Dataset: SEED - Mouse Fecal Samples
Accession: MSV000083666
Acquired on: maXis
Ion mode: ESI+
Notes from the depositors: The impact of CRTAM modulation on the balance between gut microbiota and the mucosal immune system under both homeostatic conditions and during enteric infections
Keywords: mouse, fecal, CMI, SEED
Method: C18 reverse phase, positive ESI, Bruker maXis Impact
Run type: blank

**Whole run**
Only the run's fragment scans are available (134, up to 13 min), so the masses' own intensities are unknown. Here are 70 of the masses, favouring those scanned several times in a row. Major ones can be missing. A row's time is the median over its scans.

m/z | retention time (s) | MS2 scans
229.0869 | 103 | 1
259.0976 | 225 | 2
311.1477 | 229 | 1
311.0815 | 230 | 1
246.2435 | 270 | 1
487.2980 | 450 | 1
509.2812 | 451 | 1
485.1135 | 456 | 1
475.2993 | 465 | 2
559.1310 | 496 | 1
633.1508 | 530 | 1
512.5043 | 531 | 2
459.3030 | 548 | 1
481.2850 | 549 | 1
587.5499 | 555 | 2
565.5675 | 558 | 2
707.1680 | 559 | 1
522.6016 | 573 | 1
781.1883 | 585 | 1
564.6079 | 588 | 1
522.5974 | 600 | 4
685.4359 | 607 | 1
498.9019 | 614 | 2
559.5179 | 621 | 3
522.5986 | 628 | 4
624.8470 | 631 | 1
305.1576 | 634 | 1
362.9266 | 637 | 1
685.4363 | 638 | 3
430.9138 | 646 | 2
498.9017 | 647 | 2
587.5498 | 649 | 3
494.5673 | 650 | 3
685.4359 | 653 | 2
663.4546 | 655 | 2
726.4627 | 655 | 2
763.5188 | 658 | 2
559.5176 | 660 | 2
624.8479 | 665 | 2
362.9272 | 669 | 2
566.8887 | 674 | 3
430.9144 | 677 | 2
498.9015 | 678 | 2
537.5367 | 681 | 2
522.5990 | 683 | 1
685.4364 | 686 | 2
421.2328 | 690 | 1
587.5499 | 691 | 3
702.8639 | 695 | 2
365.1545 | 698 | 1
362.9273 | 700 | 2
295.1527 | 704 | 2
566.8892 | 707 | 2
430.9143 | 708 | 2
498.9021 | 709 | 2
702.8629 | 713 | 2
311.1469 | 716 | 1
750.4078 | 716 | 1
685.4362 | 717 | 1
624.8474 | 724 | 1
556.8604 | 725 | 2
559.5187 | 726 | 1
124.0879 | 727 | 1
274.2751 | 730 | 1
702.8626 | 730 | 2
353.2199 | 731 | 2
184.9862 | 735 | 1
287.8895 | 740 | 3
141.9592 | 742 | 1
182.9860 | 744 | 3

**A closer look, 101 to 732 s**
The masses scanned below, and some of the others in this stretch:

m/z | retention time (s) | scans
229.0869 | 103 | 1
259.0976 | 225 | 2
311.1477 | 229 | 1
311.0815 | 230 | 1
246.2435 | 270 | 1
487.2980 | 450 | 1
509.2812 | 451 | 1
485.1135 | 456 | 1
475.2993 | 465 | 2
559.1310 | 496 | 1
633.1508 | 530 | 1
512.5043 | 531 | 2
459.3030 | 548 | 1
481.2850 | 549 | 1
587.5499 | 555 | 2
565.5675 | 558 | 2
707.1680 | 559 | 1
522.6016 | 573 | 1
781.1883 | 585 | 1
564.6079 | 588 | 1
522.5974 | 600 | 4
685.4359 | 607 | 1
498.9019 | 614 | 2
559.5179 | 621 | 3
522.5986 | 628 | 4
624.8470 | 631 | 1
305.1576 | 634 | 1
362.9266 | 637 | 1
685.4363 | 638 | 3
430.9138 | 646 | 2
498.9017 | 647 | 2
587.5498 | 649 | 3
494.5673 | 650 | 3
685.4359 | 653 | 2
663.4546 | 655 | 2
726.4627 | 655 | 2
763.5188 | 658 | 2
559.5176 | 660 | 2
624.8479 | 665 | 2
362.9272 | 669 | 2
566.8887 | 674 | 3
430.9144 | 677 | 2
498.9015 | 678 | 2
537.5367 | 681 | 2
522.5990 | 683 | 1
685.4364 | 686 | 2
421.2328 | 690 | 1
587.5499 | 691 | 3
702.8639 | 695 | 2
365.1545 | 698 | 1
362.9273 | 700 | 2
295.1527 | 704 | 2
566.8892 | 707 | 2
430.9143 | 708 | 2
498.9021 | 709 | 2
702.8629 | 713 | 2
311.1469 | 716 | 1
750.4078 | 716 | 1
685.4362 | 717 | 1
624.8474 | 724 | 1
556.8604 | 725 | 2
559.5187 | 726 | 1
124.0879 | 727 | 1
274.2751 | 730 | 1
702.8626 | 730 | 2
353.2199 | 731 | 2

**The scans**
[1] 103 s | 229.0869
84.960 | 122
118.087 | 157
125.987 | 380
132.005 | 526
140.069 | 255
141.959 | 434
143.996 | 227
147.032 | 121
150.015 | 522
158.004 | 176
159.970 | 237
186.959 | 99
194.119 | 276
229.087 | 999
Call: Best ion formula, uncertain: C14H13O3+. This scan alone may not settle the call. Much of the strong signal is not assigned to this ion.

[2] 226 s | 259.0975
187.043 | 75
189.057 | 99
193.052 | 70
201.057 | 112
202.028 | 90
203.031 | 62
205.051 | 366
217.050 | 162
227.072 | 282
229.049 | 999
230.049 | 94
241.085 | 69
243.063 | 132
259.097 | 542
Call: C15H15O4+; most likely C15H14O4 as [M+H]+. No structure assigned. This scan alone may not settle the call. Confidence 0.75.
Peak formulas, by exact mass:
  205.051 = C11H9O4+
  217.050 = C12H9O4+
  229.049 = C13H9O4+
  241.085 = C15H13O3+
  243.063 = C14H11O4+
  259.097 = precursor
Structure candidates for C15H14O4 [M+H]+, most likely first:
  0.07 Apigeniflavan, Oc1ccc(C2CCc3c(O)cc(O)cc3O2)cc1
  0.05 3-(4-hydroxyphenyl)-3,4-dihydro-2H-1-benzopyran-6,7-diol, Oc1ccc(C2COc3cc(O)c(O)cc3C2)cc1
  0.88 none of these

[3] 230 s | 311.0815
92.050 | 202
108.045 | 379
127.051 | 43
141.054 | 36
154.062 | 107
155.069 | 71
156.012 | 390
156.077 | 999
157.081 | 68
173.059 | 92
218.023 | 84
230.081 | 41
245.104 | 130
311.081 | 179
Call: [M+H]+ of C12H14N4O4S, probably Sulfadimethoxine, COc1cc(NS(=O)(=O)c2ccc(N)cc2)nc(OC)n1. Confidence 0.79. Class: Benzene and substituted derivatives.
Peak formulas, by exact mass:
  92.050 = C6H6N+ (*c1ccc(N)cc1)
  108.045 = C6H6NO+
  127.051 = C5H7N2O2+
  155.069 = C8H11O3+
  156.012 = C6H6NO2S+ (*S(=O)(=O)c1ccc(N)cc1)
  218.023 = C6H8N3O4S+ (*S(=O)(=O)Nc1cc(OC)nc(OC)n1)
  245.104 = C12H13N4O2+
  311.081 = precursor
Structure candidates for C12H14N4O4S [M+H]+, most likely first:
  0.79 Sulfadimethoxine, COc1cc(NS(=O)(=O)c2ccc(N)cc2)nc(OC)n1
  0.09 sulphamoprine, COc1cc(OC)nc(NS(=O)(=O)c2ccc(N)cc2)n1
  0.05 Sulfadoxine, COc1ncnc(NS(=O)(=O)c2ccc(N)cc2)c1OC
  0.07 none of these

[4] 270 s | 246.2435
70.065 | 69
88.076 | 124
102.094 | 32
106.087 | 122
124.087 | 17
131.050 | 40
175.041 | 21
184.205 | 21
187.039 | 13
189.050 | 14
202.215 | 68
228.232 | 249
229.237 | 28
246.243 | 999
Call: The ion is C14H32NO2+. Confidence 1.00.
Peak formulas, by exact mass:
  184.205 = C12H26N+
  202.215 = C12H28NO+
  228.232 = C14H30NO+
  246.243 = precursor

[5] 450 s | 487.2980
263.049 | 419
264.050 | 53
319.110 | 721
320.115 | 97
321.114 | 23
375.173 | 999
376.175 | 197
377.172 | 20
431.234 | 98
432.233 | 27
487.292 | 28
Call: [M+H]+ of C29H43O4P; best candidate, uncertain: CC(C)(C)c1cc2c(c(C(C)(C)C)c1)OP(=O)(O)Oc1c(cc(C(C)(C)C)cc1C(C)(C)C)C2. Confidence 0.58.
Peak formulas, by exact mass:
  319.110 = C17H20O4P+
  375.173 = C21H28O4P+
  431.234 = C25H36O4P+
  487.292 = precursor
Structure candidates for C29H43O4P [M+H]+, most likely first:
  0.58 CC(C)(C)c1cc2c(c(C(C)(C)C)c1)OP(=O)(O)Oc1c(cc(C(C)(C)C)cc1C(C)(C)C)C2
  0.42 none of these

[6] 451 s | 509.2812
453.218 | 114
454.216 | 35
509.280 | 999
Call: Elutes with scan 5, and together they fit one molecule, C29H43O4P, as [M+H]+ there and [M+Na]+ here. [M+Na]+ of C29H43O4P; best candidate, uncertain: CC(C)(C)c1cc2c(c(C(C)(C)C)c1)OP(=O)(O)Oc1c(cc(C(C)(C)C)cc1C(C)(C)C)C2. Another ion of the same compound would help confirm this. Confidence 0.53.
Peak formulas, by exact mass:
  453.218 = C25H35NaO4P+
  509.280 = precursor

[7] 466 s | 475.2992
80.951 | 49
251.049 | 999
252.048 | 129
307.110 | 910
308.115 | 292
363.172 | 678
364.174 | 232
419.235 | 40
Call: C28H44O4P+; most likely C28H43O4P as [M+H]+. No structure assigned.

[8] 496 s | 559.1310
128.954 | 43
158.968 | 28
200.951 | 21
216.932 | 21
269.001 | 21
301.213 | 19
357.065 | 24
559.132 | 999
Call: Reads as siloxane background ion. This scan alone may not settle the call. Confidence 0.93.

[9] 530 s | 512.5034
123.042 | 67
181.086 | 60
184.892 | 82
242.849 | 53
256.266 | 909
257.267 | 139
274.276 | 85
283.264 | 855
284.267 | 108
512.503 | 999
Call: The ion is C32H66NO3+. This scan alone may not settle the call.

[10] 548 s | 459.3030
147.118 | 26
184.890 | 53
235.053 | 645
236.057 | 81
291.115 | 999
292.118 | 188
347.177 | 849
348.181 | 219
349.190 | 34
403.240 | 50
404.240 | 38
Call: C28H44O3P+; most likely C28H43O3P as [M+H]+. No structure assigned. Confidence 0.91.
Peak formulas, by exact mass:
  291.115 = C16H20O3P+
  347.177 = C20H28O3P+
  403.240 = C24H36O3P+
Structure candidates for C28H43O3P [M+H]+, most likely first:
  0.49 bis(2,4-ditert-butylphenyl) hydrogen phosphite, CC(C)(C)c1ccc(OP(O)Oc2ccc(C(C)(C)C)cc2C(C)(C)C)c(C(C)(C)C)c1
  0.03 bis(3,5-ditert-butylphenyl) hydrogen phosphite, CC(C)(C)c1cc(OP(O)Oc2cc(C(C)(C)C)cc(C(C)(C)C)c2)cc(C(C)(C)C)c1
  0.03 bis(3,4-ditert-butylphenyl) hydrogen phosphite, CC(C)(C)c1ccc(OP(O)Oc2ccc(C(C)(C)C)c(C(C)(C)C)c2)cc1C(C)(C)C
  0.45 none of these

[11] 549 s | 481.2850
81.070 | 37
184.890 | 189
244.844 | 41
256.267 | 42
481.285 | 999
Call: Comes out with scan 10, and the two masses fit one molecule, C28H43O3P, as [M+H]+ there and [M+Na]+ here. So this ion is probably C28H43NaO3P+.

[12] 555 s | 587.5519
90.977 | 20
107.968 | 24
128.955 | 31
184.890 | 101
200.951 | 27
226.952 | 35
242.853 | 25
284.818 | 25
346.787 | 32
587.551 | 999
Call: The ion is C36H72N2NaO2+. Another ion of the same compound would help confirm this.

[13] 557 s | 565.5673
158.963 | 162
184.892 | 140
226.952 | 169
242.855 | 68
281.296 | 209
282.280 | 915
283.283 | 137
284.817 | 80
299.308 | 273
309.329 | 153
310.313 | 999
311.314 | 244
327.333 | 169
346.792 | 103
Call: Best ion formula, uncertain: C36H73N2O2+. The call may need more than this one scan.

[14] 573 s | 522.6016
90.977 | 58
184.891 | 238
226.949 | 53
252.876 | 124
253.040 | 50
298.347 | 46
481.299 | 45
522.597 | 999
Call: Reads as inorganic or metal-containing ion. Confidence 0.80.

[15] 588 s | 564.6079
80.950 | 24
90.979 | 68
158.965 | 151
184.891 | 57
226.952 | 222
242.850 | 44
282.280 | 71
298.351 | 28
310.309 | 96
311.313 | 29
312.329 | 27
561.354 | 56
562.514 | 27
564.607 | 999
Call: Reads as inorganic or metal-containing ion. Confidence 0.80.

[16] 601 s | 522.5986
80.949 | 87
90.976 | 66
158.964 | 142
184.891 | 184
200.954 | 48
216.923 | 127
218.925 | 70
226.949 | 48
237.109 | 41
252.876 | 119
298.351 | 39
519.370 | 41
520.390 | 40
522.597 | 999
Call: Reads as inorganic or metal-containing ion. Confidence 0.80.

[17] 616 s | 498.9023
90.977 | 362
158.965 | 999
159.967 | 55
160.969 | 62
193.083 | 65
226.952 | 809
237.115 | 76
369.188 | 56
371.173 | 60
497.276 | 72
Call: Reads as salt cluster ion. Confidence 0.96.

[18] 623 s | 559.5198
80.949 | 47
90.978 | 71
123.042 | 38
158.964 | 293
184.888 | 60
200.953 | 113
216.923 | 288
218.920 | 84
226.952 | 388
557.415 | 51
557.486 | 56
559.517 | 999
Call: Reads as inorganic or metal-containing ion. Confidence 0.80.

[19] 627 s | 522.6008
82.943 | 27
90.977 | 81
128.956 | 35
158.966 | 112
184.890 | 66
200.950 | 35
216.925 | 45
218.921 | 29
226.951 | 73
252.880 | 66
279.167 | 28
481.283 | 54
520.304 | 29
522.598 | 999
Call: Reads as inorganic or metal-containing ion. Confidence 0.80.

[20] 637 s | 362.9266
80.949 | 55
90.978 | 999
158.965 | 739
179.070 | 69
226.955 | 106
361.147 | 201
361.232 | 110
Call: Reads as salt cluster ion. Confidence 0.80.

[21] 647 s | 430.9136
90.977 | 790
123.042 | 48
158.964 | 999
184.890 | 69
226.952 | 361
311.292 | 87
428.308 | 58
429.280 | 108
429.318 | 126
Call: Reads as salt cluster ion. Confidence 0.84.

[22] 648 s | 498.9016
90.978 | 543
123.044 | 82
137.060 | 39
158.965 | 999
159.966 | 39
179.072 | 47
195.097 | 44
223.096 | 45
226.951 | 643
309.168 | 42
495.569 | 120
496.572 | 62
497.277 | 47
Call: Reads as salt cluster ion. Confidence 0.96.

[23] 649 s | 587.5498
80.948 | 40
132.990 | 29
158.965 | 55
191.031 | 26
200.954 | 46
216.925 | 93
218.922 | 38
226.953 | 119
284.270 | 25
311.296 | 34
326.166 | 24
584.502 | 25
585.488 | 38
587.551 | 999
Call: Reads as inorganic or metal-containing ion. Confidence 0.80.

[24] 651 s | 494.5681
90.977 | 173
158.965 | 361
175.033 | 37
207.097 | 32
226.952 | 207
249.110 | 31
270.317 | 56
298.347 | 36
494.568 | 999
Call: Reads as inorganic or metal-containing ion. This scan alone may not settle the call. Confidence 0.73.

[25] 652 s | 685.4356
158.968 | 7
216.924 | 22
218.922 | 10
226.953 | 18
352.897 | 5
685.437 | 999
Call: The ion is C42H63NaO4P+. Another ion of the same compound would help confirm this.

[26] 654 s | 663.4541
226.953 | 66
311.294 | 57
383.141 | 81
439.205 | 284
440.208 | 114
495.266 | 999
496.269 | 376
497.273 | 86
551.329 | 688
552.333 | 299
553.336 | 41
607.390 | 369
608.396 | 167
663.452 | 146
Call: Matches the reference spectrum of Tris(2,4-di-tert-butylphenyl)phosphate. Formula C42H63O4P, ion [M+H]+, structure CC(C)(C)c1ccc(OP(=O)(Oc2ccc(C(C)(C)C)cc2C(C)(C)C)Oc2ccc(C(C)(C)C)cc2C(C)(C)C)c(C(C)(C)C)c1.
Peak formulas, by exact mass:
  383.141 = C22H24O4P+
  439.205 = C26H32O4P+
  495.266 = C30H40O4P+
  551.329 = C34H48O4P+
  607.390 = C38H56O4P+
  663.452 = precursor

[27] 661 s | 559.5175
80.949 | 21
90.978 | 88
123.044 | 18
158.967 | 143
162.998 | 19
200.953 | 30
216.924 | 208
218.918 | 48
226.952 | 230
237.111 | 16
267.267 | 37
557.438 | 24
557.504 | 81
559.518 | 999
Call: Reads as inorganic or metal-containing ion. Confidence 0.80.

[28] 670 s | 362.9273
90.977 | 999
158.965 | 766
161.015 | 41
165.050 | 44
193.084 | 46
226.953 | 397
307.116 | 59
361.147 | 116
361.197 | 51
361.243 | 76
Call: Reads as salt cluster ion. Confidence 0.80.

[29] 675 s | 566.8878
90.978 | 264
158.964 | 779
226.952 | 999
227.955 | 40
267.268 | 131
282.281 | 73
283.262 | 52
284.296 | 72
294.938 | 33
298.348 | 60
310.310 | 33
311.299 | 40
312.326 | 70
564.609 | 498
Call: Reads as salt cluster ion. Confidence 0.80.

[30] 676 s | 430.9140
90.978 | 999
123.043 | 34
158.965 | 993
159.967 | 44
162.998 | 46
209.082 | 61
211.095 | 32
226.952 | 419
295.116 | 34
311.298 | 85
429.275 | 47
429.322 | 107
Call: Reads as salt cluster ion. Confidence 0.80.

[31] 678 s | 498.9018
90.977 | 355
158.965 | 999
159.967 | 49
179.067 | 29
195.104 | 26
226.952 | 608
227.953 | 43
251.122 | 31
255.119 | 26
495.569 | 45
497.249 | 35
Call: Reads as salt cluster ion. Confidence 0.96.

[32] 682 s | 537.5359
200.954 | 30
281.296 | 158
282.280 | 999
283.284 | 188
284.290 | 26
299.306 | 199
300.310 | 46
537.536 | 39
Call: Tentatively N-[2-(hexadecanoylamino)ethyl]hexadecanamide, CCCCCCCCCCCCCCCC(=O)NCCNC(=O)CCCCCCCCCCCCCCC or a related isomer (C34H68N2O2, [M+H]+). Confidence 0.68. Class: Fatty Acyls.
Peak formulas, by exact mass:
  281.296 = C18H37N2+
  282.280 = C18H36NO+
  299.306 = C18H39N2O+
  537.536 = precursor

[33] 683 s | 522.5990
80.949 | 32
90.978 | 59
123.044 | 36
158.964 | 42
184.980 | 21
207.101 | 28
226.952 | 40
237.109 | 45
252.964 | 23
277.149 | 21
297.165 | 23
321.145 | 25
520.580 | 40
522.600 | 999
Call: Best ion formula, uncertain: C36H76N+. This scan alone may not settle the call.

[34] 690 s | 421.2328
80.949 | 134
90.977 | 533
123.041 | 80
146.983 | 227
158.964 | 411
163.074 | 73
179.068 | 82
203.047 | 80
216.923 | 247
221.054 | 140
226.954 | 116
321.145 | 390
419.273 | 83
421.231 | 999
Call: [M+Na]+ of C18H39O7P, probably Tri(butoxyethyl)phosphate, CCCCOCCOP(=O)(OCCOCCCC)OCCOCCCC. Confidence 0.85. Class: Organic phosphoric acids and derivatives.
Peak formulas, by exact mass:
  163.074 = C10H11O2+
  221.054 = C6H15NaO5P+
  321.145 = C12H27NaO6P+
  421.231 = precursor
Structure candidates for C18H39O7P [M+Na]+, most likely first:
  0.85 Tri(butoxyethyl)phosphate, CCCCOCCOP(=O)(OCCOCCCC)OCCOCCCC
  0.15 none of these

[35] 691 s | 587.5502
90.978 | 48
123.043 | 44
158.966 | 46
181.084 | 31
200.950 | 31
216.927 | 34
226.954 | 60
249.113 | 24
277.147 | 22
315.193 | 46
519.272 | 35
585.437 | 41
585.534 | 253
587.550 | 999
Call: Reads as inorganic or metal-containing ion. Confidence 0.80.

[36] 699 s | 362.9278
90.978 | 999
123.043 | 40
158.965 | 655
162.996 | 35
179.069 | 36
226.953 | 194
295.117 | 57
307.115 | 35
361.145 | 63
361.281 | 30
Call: Reads as salt cluster ion. Confidence 0.80.

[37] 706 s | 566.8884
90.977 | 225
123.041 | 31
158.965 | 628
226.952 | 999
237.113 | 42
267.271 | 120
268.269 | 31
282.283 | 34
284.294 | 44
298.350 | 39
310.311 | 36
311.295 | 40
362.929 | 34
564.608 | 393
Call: Reads as salt cluster ion. Confidence 0.80.

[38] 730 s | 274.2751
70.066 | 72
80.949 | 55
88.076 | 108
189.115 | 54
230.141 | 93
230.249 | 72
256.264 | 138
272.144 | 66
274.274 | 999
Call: C16H36NO2+; most likely C16H35NO2 as [M+H]+. No structure assigned. Confidence 0.97.
Peak formulas, by exact mass:
  70.066 = C4H8N+
  88.076 = C4H10NO+
  230.249 = C14H32NO+
  256.264 = C16H34NO+
  274.274 = precursor
Structure candidates, most likely first:
  0.49 Lauryldiethanolamine, CCCCCCCCCCCCN(CCO)CCO as [M+H]+
  0.08 Palmitic acid, CCCCCCCCCCCCCCCC(=O)O as [M+NH4]+
  0.43 none of these

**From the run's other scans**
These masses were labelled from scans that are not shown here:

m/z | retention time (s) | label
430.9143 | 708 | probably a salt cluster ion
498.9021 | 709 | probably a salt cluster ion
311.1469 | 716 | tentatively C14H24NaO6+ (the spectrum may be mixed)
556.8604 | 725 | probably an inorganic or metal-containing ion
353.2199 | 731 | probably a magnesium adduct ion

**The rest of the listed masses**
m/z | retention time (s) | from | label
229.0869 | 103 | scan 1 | tentatively C14H13O3+ (the spectrum may be mixed)
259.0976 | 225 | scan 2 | probably C15H14O4 [M+H]+
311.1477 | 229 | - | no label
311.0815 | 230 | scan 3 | likely Sulfadimethoxine, C12H14N4O4S [M+H]+, often an added standard
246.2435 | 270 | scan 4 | C14H32NO2+
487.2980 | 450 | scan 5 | tentatively CC(C)(C)c1cc2c(c(C(C)(C)C)c1)OP(=O)(O)Oc1c(cc(C(C)(C)C)cc1C(C)(C)C)C2, C29H43O4P [M+H]+, usually a lab contaminant
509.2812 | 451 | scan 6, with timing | probably [M+Na]+ of the molecule that gives 487.2980 (C29H43O4P), usually a lab contaminant
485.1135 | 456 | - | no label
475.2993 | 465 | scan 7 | probably C28H43O4P [M+H]+
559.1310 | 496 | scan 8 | probably a siloxane background ion
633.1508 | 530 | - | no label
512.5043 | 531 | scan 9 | probably C32H66NO3+
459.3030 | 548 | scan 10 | probably C28H43O3P [M+H]+
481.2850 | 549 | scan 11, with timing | probably [M+Na]+ of the molecule that gives 459.3030 (C28H43O3P)
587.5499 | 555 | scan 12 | probably C36H72N2NaO2+
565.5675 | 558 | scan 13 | tentatively C36H73N2O2+
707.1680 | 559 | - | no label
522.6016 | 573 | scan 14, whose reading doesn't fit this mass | no label
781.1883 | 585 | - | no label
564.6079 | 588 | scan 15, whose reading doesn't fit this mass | no label
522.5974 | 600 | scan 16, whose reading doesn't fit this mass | no label
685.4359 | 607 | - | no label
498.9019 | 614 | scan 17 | probably a salt cluster ion
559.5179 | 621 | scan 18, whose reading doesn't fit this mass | no label
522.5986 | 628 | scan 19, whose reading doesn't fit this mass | no label
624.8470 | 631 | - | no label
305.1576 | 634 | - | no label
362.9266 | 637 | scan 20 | probably a salt cluster ion
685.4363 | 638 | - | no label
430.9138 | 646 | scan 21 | probably a salt cluster ion
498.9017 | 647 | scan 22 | probably a salt cluster ion
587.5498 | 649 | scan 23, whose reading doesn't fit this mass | no label
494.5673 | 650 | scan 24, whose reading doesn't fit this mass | no label
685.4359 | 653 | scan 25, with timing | probably [M+Na]+ of the molecule that gives 663.4546 (putatively Tris(2,4-di-tert-butylphenyl)phosphate), usually a lab contaminant
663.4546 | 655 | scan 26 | putatively Tris(2,4-di-tert-butylphenyl)phosphate, C42H63O4P [M+H]+, usually a lab contaminant
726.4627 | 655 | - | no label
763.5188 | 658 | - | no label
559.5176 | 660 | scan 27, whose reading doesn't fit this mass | no label
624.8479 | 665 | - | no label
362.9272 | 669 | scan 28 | probably a salt cluster ion
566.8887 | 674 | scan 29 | probably a salt cluster ion
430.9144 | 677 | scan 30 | probably a salt cluster ion
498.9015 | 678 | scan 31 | probably a salt cluster ion
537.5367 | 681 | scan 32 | tentatively N-[2-(hexadecanoylamino)ethyl]hexadecanamide or an isomer, C34H68N2O2 [M+H]+, usually a lab contaminant
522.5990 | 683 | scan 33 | tentatively C36H76N+
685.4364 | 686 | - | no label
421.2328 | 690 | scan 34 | likely Tri(butoxyethyl)phosphate, C18H39O7P [M+Na]+, usually a lab contaminant
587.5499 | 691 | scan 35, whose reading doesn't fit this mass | no label
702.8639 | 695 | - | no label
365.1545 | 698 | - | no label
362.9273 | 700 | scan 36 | probably a salt cluster ion
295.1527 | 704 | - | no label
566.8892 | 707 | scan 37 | probably a salt cluster ion
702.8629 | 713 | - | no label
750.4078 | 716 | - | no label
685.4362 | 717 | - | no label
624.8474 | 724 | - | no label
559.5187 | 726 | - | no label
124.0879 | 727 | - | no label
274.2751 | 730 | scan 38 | probably C16H35NO2 [M+H]+
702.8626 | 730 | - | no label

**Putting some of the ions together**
- At 450 s, 2 masses probably come from one molecule, tentatively CC(C)(C)c1cc2c(c(C(C)(C)C)c1)OP(=O)(O)Oc1c(cc(C(C)(C)C)cc1C(C)(C)C)C2 (C29H43O4P), usually a lab contaminant: 487.2980 [M+H]+ and 509.2812 [M+Na]+.
- At 548 s, 2 masses probably come from one molecule, C28H43O3P: 459.3030 [M+H]+ and 481.2850 [M+Na]+.
- At 655 s, 2 masses probably come from one molecule, putatively Tris(2,4-di-tert-butylphenyl)phosphate (C42H63O4P), usually a lab contaminant: 663.4546 [M+H]+ and 685.4359 [M+Na]+.